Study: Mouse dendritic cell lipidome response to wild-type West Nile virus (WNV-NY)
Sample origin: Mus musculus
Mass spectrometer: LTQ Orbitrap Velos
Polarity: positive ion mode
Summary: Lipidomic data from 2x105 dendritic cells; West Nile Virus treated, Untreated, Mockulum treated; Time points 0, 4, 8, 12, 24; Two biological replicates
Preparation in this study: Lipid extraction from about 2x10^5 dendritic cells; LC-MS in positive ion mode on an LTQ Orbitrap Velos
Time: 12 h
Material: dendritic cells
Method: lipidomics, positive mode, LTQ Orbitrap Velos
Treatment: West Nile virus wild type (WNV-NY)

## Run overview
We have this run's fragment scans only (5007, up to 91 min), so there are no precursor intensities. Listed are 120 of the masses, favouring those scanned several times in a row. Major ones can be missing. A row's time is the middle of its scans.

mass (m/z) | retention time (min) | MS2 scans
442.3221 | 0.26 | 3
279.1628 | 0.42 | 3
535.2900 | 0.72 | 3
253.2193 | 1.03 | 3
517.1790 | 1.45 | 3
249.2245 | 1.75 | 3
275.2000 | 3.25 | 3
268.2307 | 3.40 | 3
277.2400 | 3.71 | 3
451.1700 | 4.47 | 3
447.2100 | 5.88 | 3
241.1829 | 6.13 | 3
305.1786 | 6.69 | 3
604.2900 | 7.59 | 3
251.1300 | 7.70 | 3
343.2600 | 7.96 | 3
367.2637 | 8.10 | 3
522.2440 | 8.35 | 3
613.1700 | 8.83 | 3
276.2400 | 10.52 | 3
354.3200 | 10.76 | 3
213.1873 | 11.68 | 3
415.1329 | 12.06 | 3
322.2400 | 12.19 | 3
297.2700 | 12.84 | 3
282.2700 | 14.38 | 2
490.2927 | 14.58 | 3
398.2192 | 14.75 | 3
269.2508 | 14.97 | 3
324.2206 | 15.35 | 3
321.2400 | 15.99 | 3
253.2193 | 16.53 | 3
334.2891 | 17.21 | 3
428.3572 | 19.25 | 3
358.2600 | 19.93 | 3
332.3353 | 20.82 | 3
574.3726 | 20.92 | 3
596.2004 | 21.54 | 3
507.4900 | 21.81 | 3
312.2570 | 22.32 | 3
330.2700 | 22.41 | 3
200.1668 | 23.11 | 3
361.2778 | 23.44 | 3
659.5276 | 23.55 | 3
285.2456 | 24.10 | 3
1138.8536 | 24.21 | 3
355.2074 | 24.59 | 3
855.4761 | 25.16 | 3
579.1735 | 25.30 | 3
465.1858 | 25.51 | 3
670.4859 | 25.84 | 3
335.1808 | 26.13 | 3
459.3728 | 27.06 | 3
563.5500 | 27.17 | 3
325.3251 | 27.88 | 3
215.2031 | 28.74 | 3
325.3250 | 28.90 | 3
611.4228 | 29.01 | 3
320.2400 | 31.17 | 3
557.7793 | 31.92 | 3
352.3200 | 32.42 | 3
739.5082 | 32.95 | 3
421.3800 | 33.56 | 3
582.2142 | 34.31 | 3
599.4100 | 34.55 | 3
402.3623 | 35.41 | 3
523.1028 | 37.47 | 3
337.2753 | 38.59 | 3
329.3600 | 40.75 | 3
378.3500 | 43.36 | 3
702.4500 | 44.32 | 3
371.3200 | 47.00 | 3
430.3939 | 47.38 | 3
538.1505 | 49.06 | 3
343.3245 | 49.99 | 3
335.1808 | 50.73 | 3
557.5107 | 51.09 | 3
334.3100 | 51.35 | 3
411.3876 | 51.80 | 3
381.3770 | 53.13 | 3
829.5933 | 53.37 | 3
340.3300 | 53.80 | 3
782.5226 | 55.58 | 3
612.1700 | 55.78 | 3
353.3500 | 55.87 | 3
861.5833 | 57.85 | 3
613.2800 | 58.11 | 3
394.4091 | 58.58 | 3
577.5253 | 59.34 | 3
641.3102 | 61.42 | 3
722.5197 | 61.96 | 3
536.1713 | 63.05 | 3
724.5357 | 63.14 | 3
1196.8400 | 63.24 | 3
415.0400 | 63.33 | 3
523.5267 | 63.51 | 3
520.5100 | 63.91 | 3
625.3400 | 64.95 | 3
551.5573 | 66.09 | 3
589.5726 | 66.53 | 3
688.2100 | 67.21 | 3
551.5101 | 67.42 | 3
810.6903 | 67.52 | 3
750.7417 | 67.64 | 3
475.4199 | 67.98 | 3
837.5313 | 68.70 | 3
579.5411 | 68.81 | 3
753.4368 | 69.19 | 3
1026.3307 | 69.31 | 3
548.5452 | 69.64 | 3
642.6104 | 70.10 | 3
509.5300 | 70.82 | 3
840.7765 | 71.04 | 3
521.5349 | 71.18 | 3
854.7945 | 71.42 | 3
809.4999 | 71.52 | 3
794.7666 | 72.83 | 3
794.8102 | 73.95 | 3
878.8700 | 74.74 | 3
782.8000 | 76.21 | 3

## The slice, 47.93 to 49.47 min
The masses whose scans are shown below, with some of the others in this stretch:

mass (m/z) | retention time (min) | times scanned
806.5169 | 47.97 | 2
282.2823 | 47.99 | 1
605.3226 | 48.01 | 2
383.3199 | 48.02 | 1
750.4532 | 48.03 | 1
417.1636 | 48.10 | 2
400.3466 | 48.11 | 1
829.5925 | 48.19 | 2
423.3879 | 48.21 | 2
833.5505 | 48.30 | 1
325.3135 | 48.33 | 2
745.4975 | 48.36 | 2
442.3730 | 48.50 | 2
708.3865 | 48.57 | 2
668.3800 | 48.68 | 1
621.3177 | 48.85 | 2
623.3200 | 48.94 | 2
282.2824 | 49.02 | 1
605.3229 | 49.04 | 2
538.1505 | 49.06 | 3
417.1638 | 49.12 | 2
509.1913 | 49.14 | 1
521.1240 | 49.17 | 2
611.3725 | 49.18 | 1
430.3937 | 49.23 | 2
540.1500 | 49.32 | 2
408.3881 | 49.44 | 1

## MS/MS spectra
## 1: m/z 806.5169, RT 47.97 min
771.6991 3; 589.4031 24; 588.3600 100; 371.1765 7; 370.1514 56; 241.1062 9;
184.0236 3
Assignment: C48H69N3NaO6+; most likely C48H69N3O6 as [M+Na]+. No structure assigned. Estimated probability 0.75. Likely class: Benzene and substituted derivatives. This scan alone may not settle the call.
Assigned peaks:
  588.3600 C37H47N3NaO2+

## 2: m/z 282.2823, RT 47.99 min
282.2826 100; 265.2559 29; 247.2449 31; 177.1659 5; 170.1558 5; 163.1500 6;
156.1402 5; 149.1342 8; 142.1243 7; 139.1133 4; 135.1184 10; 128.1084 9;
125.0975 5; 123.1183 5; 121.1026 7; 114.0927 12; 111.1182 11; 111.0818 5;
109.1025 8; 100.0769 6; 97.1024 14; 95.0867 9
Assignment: A weak lead: FA 18:1 amide, C18H35NO, [M+H]+. Estimated probability 0.53.
Assigned peaks:
  282.2826 C18H36NO+ (precursor)
  265.2559 C18H33O+ (loss of NH3)
  247.2449 C18H31+ (loss of H2O + NH3)
  170.1558 C10H20NO+ (loss of C8H16)
  156.1402 C9H18NO+ (loss of C9H18)
  149.1342 C11H17+
  142.1243 C8H16NO+ (loss of C10H20)
  139.1133 C9H15O+ (loss of C9H21N)
  135.1184 C10H15+
  128.1084 C7H14NO+ (loss of C11H22)
  125.0975 C8H13O+ (loss of C10H23N)
  123.1183 C9H15+ (loss of C9H21NO)
  121.1026 C9H13+
  114.0927 C6H12NO+ (loss of C12H24)
  111.1182 C8H15+ (loss of C10H21NO)
  111.0818 C7H11O+ (loss of C11H25N)
  109.1025 C8H13+ (loss of C10H23NO)
  100.0769 C5H10NO+ (loss of C13H26)
  97.1024 C7H13+ (loss of C11H23NO)
  95.0867 C7H11+ (loss of C11H25NO)

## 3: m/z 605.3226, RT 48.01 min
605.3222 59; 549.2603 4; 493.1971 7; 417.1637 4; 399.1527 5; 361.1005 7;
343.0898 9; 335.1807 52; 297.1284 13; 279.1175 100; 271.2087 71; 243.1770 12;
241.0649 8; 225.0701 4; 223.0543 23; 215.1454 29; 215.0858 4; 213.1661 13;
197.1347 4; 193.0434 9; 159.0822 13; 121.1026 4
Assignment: Bis (2,4-di-tert-butylphenyl) pentaerythritol diphosphite, CC(C)(C)c1ccc(OP2OCC3(CO2)COP(Oc2ccc(C(C)(C)C)cc2C(C)(C)C)OC3)c(C(C)(C)C)c1 or a close isomer (C33H50O6P2, [M+H]+). Estimated probability 0.91. Likely class: Benzene and substituted derivatives.
Assigned peaks:
  605.3222 C33H51O6P2+ (precursor)
  493.1971 C25H35O6P2+ (loss of C8H16)
  399.1527 C19H29O5P2+
  361.1005 C15H23O6P2+
  343.0898 C15H21O5P2+
  271.2087 C19H27O+
  243.1770 C17H23O+
  215.1454 C15H19O+
  213.1661 C16H21+
  159.0822 C11H11O+
  121.1026 C9H13+
Possible structures for C33H50O6P2 [M+H]+ (probability):
  Bis (2,4-di-tert-butylphenyl) pentaerythritol diphosphite, CC(C)(C)c1ccc(OP2OCC3(CO2)COP(Oc2ccc(C(C)(C)C)cc2C(C)(C)C)OC3)c(C(C)(C)C)c1 (41%)
  other (59%)

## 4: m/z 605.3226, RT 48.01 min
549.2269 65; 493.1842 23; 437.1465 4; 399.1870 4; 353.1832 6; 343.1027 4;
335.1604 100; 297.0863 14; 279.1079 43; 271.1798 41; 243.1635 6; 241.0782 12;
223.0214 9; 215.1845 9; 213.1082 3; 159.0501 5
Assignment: Likely Bis (2,4-di-tert-butylphenyl) pentaerythritol diphosphite, CC(C)(C)c1ccc(OP2OCC3(CO2)COP(Oc2ccc(C(C)(C)C)cc2C(C)(C)C)OC3)c(C(C)(C)C)c1 (C33H50O6P2, [M+H]+). Estimated probability 0.73. Likely class: Benzene and substituted derivatives. This scan alone may not settle the call.
Possible structures for C33H50O6P2 [M+H]+ (probability):
  Bis (2,4-di-tert-butylphenyl) pentaerythritol diphosphite, CC(C)(C)c1ccc(OP2OCC3(CO2)COP(Oc2ccc(C(C)(C)C)cc2C(C)(C)C)OC3)c(C(C)(C)C)c1 (73%)
  other (27%)

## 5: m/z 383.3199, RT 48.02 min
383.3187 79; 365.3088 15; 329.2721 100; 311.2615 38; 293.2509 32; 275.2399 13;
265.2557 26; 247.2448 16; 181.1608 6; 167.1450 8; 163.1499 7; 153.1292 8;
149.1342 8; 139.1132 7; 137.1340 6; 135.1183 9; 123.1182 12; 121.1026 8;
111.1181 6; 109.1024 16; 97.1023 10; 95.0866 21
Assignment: Composition C23H43O4+; not identified further. Estimated probability 0.98.
Assigned peaks:
  383.3187 C23H43O4+ (precursor)
  365.3088 C23H41O3+ (loss of H2O)
  329.2721 C19H37O4+ (loss of C4H6)
  311.2615 C19H35O3+ (loss of C4H8O)
  293.2509 C19H33O2+ (loss of C4H10O2)
  265.2557 C18H33O+ (loss of C5H10O3)
  247.2448 C18H31+ (loss of C5H12O4)
  181.1608 C12H21O+
  167.1450 C11H19O+
  163.1499 C12H19+
  153.1292 C10H17O+
  149.1342 C11H17+
  139.1132 C9H15O+
  137.1340 C10H17+
  135.1183 C10H15+
  123.1182 C9H15+
  121.1026 C9H13+
  111.1181 C8H15+
  109.1024 C8H13+
  97.1023 C7H13+
  95.0866 C7H11+

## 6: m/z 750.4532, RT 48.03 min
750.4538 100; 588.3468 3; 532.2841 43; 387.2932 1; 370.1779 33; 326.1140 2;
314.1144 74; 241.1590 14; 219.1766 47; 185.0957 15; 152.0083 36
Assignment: C44H61N3NaO6+; most likely C44H61N3O6 as [M+Na]+. No structure assigned. Estimated probability 0.85.
Assigned peaks:
  750.4538 C44H61N3NaO6+ (precursor)
  152.0083 C3H3N3NaO3+
Possible structures for C44H61N3O6 [M+Na]+ (probability):
  CC(C)(C)c1cc(Cn2c(=O)n(Cc3cc(C(C)(C)C)c(O)c(C(C)(C)C)c3)c(=O)n(Cc3cc(C(C)(C)C)c(O)c(C(C)(C)C)c3)c2=O)ccc1O (24%)
  CCCCc1cc(O)ccc1Cn1c(=O)n(Cc2cc(CCCC)c(O)c(CCCC)c2)c(=O)n(Cc2cc(CCCC)c(O)c(CCCC)c2)c1=O (3%)
  other (73%)

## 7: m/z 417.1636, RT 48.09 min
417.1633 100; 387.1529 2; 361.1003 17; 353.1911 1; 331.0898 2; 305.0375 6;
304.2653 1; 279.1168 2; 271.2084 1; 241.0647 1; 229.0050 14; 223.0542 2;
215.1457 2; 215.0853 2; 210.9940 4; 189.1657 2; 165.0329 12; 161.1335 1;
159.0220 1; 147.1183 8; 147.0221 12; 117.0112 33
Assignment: [M+H]+ of C19H30O6P2; a weak lead is CC(C)(C)c1ccc(OP2OCC3(COP(O)OC3)CO2)c(C(C)(C)C)c1 or something close to it. Estimated probability 0.52.
Assigned peaks:
  417.1633 C19H31O6P2+ (precursor)
  387.1529 C18H29O5P2+ (loss of CH2O)
  361.1003 C15H23O6P2+ (loss of C4H8)
  331.0898 C14H21O5P2+ (loss of C5H10O)
  305.0375 C11H15O6P2+ (loss of C8H16)
  215.1457 C15H19O+
  210.9940 C5H9O5P2+
  189.1657 C14H21+
  159.0220 C6H8O3P+
  147.1183 C11H15+
  147.0221 C5H8O3P+
Possible structures for C19H30O6P2 [M+H]+ (probability):
  CC(C)(C)c1ccc(OP2OCC3(COP(O)OC3)CO2)c(C(C)(C)C)c1 (35%)
  CC(C)(C)c1cccc(C(C)(C)C)c1OP1OCC2(COP(O)OC2)CO1 (in silico) (3%)
  other (62%)

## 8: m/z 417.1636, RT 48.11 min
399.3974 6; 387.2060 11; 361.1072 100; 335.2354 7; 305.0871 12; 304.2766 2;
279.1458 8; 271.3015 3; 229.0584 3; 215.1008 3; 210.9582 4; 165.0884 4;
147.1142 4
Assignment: Composition C19H31O6P2+; not identified further. This scan alone may not settle the call. Some main peaks are unassigned, so the spectrum may be mixed.

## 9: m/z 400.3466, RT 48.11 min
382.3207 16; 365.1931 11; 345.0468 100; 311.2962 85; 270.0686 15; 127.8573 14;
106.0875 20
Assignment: Composition C23H46NO4+; not identified further.

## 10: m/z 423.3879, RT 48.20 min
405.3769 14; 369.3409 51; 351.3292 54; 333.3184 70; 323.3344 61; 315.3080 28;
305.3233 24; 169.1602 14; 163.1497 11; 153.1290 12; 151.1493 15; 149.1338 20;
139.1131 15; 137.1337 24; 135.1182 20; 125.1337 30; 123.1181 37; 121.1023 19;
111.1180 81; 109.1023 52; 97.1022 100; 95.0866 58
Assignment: Ion formula probably C27H51O3+. Estimated probability 0.81.
Assigned peaks:
  405.3769 C27H49O2+ (loss of H2O)
  369.3409 C23H45O3+ (loss of C4H6)
  351.3292 C23H43O2+ (loss of C4H8O)
  333.3184 C23H41O+ (loss of C4H10O2)
  323.3344 C22H43O+ (loss of C5H8O2)
  305.3233 C22H41+ (loss of C5H10O3)
  169.1602 C11H21O+
  163.1497 C12H19+
  153.1290 C10H17O+
  151.1493 C11H19+
  149.1338 C11H17+
  139.1131 C9H15O+
  137.1337 C10H17+
  135.1182 C10H15+
  125.1337 C9H17+
  123.1181 C9H15+
  121.1023 C9H13+
  111.1180 C8H15+
  109.1023 C8H13+
  97.1022 C7H13+
  95.0866 C7H11+

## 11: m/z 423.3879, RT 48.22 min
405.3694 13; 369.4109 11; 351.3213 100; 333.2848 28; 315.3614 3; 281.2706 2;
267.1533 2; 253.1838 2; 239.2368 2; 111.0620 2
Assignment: Ion formula probably C27H51O3+. This scan alone may not settle the call. Some main peaks are unassigned, so the spectrum may be mixed.

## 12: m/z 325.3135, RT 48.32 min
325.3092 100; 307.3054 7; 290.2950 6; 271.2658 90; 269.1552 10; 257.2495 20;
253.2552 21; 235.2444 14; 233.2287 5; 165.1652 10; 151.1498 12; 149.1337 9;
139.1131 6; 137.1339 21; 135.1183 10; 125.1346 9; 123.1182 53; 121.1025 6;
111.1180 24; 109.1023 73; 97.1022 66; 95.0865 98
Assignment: Composition C21H41O2+; not identified further. Estimated probability 0.94.
Assigned peaks:
  307.3054 C21H39O+ (loss of H2O)
  271.2658 C17H35O2+ (loss of C4H6)
  257.2495 C16H33O2+ (loss of C5H8)
  253.2552 C17H33O+ (loss of C4H8O)
  235.2444 C17H31+ (loss of C4H10O2)
  165.1652 C12H21+ (loss of C9H20O2)
  151.1498 C11H19+ (loss of C10H22O2)
  149.1337 C11H17+
  139.1131 C9H15O+ (loss of C12H26O)
  137.1339 C10H17+ (loss of C11H24O2)
  135.1183 C10H15+
  125.1346 C9H17+
  123.1182 C9H15+
  121.1025 C9H13+
  111.1180 C8H15+
  109.1023 C8H13+
  97.1022 C7H13+
  95.0865 C7H11+
Possible structures (probability):
  cyclobutyl heptadecanoate, CCCCCCCCCCCCCCCCC(=O)OC1CCC1 as [M+H]+ (18%)
  CCCCCCCCCCCCCCCCC(=O)OC(C)C(C)O as [M+H-H2O]+ (3%)
  other (79%)

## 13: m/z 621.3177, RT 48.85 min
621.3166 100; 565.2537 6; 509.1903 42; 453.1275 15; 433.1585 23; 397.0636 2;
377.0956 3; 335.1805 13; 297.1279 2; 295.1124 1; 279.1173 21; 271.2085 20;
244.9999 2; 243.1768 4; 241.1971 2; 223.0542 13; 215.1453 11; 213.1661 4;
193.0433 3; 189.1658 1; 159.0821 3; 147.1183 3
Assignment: C33H51O7P2+; most likely C33H50O7P2 as [M+H]+. No structure assigned. Estimated probability 0.96. Likely class: Benzene and substituted derivatives.
Assigned peaks:
  621.3166 C33H51O7P2+ (precursor)
  565.2537 C29H43O7P2+ (loss of C4H8)
  509.1903 C25H35O7P2+ (loss of C8H16)
  453.1275 C21H27O7P2+ (loss of C12H24)
  433.1585 C19H31O7P2+ (loss of C14H20)
  397.0636 C17H19O7P2+
  377.0956 C15H23O7P2+
  271.2085 C19H27O+
  243.1768 C17H23O+
  215.1453 C15H19O+
  213.1661 C16H21+
  159.0821 C11H11O+
  147.1183 C11H15+

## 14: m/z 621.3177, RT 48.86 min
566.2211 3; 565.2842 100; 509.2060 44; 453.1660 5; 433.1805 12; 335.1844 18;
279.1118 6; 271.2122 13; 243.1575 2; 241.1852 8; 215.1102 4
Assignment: C33H51O7P2+; most likely C33H50O7P2 as [M+H]+. No structure assigned. Estimated probability 0.89. Likely class: Benzene and substituted derivatives. This scan alone may not settle the call.
Assigned peaks:
  565.2842 C30H47O6P2+ (loss of C3H4O)
  453.1660 C22H31O6P2+ (loss of C11H20O)
  215.1102 C14H15O2+
Possible structures for C33H50O7P2 [M+H]+ (probability):
  CC(C)(C)c1ccc(OP2OCC3(CO2)COP(=O)(Oc2ccc(C(C)(C)C)cc2C(C)(C)C)OC3)c(C(C)(C)C)c1 (29%)
  CC(C)(C)c1ccc(OP2(=O)OCC3(CO2)COP(=O)(c2ccc(C(C)(C)C)cc2C(C)(C)C)OC3)c(C(C)(C)C)c1 (in silico) (3%)
  other (68%)

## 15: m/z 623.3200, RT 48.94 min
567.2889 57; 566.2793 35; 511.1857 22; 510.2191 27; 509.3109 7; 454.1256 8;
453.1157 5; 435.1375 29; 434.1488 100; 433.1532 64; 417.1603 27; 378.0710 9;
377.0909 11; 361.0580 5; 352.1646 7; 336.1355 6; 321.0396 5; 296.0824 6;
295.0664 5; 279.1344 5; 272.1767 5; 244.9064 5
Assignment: Ion formula probably C33H51O7P2+. What was isolated is the M+2 isotope of that ion. Estimated probability 0.57.

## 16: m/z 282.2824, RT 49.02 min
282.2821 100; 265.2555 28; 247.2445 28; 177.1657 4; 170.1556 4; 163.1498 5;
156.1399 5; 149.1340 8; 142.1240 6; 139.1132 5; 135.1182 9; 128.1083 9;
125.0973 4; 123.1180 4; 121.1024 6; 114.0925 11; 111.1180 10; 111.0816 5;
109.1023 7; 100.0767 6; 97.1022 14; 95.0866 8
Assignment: Composition C18H36NO+; not identified further. Estimated probability 1.00. Likely class: Fatty Acyls.
Assigned peaks:
  282.2821 C18H36NO+ (precursor)
  265.2555 C18H33O+ (loss of NH3)
  247.2445 C18H31+ (loss of H2O + NH3)
  170.1556 C10H20NO+ (loss of C8H16)
  156.1399 C9H18NO+ (loss of C9H18)
  149.1340 C11H17+
  142.1240 C8H16NO+ (loss of C10H20)
  139.1132 C9H15O+ (loss of C9H21N)
  135.1182 C10H15+
  128.1083 C7H14NO+ (loss of C11H22)
  125.0973 C8H13O+ (loss of C10H23N)
  123.1180 C9H15+ (loss of C9H21NO)
  121.1024 C9H13+
  114.0925 C6H12NO+ (loss of C12H24)
  111.1180 C8H15+ (loss of C10H21NO)
  111.0816 C7H11O+ (loss of C11H25N)
  109.1023 C8H13+ (loss of C10H23NO)
  100.0767 C5H10NO+ (loss of C13H26)
  97.1022 C7H13+ (loss of C11H23NO)
  95.0866 C7H11+ (loss of C11H25NO)

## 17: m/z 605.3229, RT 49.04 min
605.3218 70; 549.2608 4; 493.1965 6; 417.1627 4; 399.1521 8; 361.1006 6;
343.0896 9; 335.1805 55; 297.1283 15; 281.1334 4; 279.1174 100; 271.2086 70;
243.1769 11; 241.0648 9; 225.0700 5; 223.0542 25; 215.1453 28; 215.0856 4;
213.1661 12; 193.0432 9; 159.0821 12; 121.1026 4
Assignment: Bis (2,4-di-tert-butylphenyl) pentaerythritol diphosphite, CC(C)(C)c1ccc(OP2OCC3(CO2)COP(Oc2ccc(C(C)(C)C)cc2C(C)(C)C)OC3)c(C(C)(C)C)c1 or a close isomer (C33H50O6P2, [M+H]+). Estimated probability 0.91. Likely class: Benzene and substituted derivatives.
Assigned peaks:
  605.3218 C33H51O6P2+ (precursor)
  549.2608 C29H43O6P2+ (loss of C4H8)
  493.1965 C25H35O6P2+ (loss of C8H16)
  417.1627 C19H31O6P2+ (loss of C14H20)
  399.1521 C19H29O5P2+
  361.1006 C15H23O6P2+
  343.0896 C15H21O5P2+
  271.2086 C19H27O+
  243.1769 C17H23O+
  215.1453 C15H19O+
  213.1661 C16H21+
  159.0821 C11H11O+
Possible structures for C33H50O6P2 [M+H]+ (probability):
  Bis (2,4-di-tert-butylphenyl) pentaerythritol diphosphite, CC(C)(C)c1ccc(OP2OCC3(CO2)COP(Oc2ccc(C(C)(C)C)cc2C(C)(C)C)OC3)c(C(C)(C)C)c1 (41%)
  other (59%)

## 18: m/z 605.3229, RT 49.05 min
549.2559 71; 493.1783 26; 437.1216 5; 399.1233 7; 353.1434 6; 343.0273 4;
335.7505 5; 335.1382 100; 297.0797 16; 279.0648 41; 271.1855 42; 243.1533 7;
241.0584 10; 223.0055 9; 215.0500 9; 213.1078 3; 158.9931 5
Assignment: Likely Bis (2,4-di-tert-butylphenyl) pentaerythritol diphosphite, CC(C)(C)c1ccc(OP2OCC3(CO2)COP(Oc2ccc(C(C)(C)C)cc2C(C)(C)C)OC3)c(C(C)(C)C)c1 (C33H50O6P2, [M+H]+). Estimated probability 0.73. Likely class: Benzene and substituted derivatives. This scan alone may not settle the call.
Assigned peaks:
  549.2559 C29H43O6P2+ (loss of C4H8)
Possible structures for C33H50O6P2 [M+H]+ (probability):
  Bis (2,4-di-tert-butylphenyl) pentaerythritol diphosphite, CC(C)(C)c1ccc(OP2OCC3(CO2)COP(Oc2ccc(C(C)(C)C)cc2C(C)(C)C)OC3)c(C(C)(C)C)c1 (73%)
  other (27%)

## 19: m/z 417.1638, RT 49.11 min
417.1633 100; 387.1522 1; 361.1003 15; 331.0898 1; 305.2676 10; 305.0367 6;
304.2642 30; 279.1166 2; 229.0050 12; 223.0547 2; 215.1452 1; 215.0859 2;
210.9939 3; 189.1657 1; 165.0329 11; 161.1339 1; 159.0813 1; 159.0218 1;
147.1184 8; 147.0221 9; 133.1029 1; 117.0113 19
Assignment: Composition C19H31O6P2+; not identified further. Estimated probability 0.92.
Assigned peaks:
  417.1633 C19H31O6P2+ (precursor)
  387.1522 C18H29O5P2+ (loss of CH2O)
  361.1003 C15H23O6P2+ (loss of C4H8)
  305.0367 C11H15O6P2+ (loss of C8H16)
  215.1452 C15H19O+
  210.9939 C5H9O5P2+
  159.0218 C6H8O3P+
  147.1184 C11H15+
  147.0221 C5H8O3P+

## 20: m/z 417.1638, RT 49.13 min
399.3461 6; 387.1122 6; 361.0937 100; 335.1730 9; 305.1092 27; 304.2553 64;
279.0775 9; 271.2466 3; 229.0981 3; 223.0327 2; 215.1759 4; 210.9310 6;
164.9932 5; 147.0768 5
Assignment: Composition C19H31O6P2+; not identified further. This scan alone may not settle the call.

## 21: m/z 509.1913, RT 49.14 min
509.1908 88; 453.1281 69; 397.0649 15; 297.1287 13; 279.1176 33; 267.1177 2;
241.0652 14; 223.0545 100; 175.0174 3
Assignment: Reads as metal adduct ion. Estimated probability 0.66.

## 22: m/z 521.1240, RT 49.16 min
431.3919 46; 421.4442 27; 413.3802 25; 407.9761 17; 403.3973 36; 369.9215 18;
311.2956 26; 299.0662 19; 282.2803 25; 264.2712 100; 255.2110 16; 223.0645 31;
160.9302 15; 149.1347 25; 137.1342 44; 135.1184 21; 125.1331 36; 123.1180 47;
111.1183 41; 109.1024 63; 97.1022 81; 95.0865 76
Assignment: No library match. No confident formula. By mass alone: 149.1347 C11H17+, 125.1331 C9H17+, 111.1183 C8H15+, 97.1022 C7H13+.

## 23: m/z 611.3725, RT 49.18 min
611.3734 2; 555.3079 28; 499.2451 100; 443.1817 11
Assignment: Ion formula probably C40H52O3P+. Estimated probability 0.66. Likely class: Benzene and substituted derivatives.
Assigned peaks:
  611.3734 C40H52O3P+ (precursor)
  555.3079 C36H44O3P+ (loss of C4H8)
  499.2451 C32H36O3P+ (loss of C8H16)
  443.1817 C28H28O3P+ (loss of C12H24)
Possible structures for C40H51O3P [M+H]+ (probability):
  CC(C)(C)c1ccc(OP(Oc2ccc(-c3ccccc3)cc2)Oc2ccc(C(C)(C)C)cc2C(C)(C)C)c(C(C)(C)C)c1 (in silico) (10%)
  other (90%)

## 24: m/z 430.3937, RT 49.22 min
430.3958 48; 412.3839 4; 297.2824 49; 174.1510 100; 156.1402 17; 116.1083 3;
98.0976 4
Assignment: C25H52NO4+; most likely C25H51NO4 as [M+H]+. No structure assigned. Estimated probability 0.98. Likely class: Fatty Acyls.
Assigned peaks:
  430.3958 C25H52NO4+ (precursor)
  412.3839 C25H50NO3+ (loss of H2O)
  297.2824 C19H37O2+ (loss of C6H15NO2)
  174.1510 C9H20NO2+
  156.1402 C9H18NO+
  98.0976 C6H12N+
Possible structures for C25H51NO4 [M+H]+ (probability):
  CCCCCCCCCCCCCCCC(=O)OC(C)CN(CC(C)O)CC(C)O (in silico) (17%)
  other (83%)

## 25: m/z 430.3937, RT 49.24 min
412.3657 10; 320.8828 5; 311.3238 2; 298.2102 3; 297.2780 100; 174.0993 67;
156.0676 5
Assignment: Composition C25H52NO4+; not identified further. This scan alone may not settle the call.

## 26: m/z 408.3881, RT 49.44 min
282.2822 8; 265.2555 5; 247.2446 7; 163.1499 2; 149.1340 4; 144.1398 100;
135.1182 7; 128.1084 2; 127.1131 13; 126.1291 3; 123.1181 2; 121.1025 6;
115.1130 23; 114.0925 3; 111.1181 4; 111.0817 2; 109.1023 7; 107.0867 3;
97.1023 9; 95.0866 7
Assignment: Composition C26H50NO2+; not identified further. Estimated probability 0.92.
Assigned peaks:
  282.2822 C18H36NO+ (loss of C8H14O)
  265.2555 C18H33O+ (loss of C8H17NO)
  247.2446 C18H31+ (loss of C8H19NO2)
  149.1340 C11H17+
  144.1398 C8H18NO+
  135.1182 C10H15+
  127.1131 C8H15O+
  121.1025 C9H13+
  115.1130 C7H15O+
  109.1023 C8H13+
  97.1023 C7H13+
  95.0866 C7H11+

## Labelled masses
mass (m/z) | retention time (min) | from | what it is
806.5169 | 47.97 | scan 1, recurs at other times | probably C48H69N3O6 [M+Na]+ (perhaps background, or a peak's tail)
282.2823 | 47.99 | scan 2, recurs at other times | tentatively FA 18:1 amide, C18H35NO [M+H]+, usually a lab contaminant (perhaps background, or a peak's tail)
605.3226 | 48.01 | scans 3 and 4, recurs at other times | Bis (2,4-di-tert-butylphenyl) pentaerythritol diphosphite or an isomer, C33H50O6P2 [M+H]+, usually a lab contaminant (perhaps background, or a peak's tail)
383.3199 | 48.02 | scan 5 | C23H43O4+
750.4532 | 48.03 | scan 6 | probably C44H61N3O6 [M+Na]+
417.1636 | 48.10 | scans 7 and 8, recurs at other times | tentatively CC(C)(C)c1ccc(OP2OCC3(COP(O)OC3)CO2)c(C(C)(C)C)c1 or an isomer, C19H30O6P2 [M+H]+, usually a lab contaminant (perhaps background, or a peak's tail)
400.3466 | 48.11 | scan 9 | probably C23H46NO4+
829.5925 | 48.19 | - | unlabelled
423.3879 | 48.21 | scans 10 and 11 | tentatively C27H51O3+
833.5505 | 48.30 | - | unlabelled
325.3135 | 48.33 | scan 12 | C21H41O2+
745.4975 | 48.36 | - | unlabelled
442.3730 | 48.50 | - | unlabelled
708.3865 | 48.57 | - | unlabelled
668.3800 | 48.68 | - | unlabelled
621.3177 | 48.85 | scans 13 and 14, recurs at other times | probably C33H50O7P2 [M+H]+ (perhaps background, or a peak's tail)
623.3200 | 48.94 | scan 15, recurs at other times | perhaps an isotope peak of C33H51O7P2+ (perhaps background, or a peak's tail)
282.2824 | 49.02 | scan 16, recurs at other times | C18H36NO+ (perhaps background, or a peak's tail)
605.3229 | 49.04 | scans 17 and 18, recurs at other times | Bis (2,4-di-tert-butylphenyl) pentaerythritol diphosphite or an isomer, C33H50O6P2 [M+H]+, usually a lab contaminant (perhaps background, or a peak's tail)
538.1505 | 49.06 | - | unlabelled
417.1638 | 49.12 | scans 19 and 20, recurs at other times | C19H31O6P2+ (perhaps background, or a peak's tail)
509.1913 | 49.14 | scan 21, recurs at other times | probably a metal adduct ion (perhaps background, or a peak's tail)
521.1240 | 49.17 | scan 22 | unlabelled
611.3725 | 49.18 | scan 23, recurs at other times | tentatively C40H52O3P+ (perhaps background, or a peak's tail)
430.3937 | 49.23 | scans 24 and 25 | probably C25H51NO4 [M+H]+
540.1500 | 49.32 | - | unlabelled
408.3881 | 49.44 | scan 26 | C26H50NO2+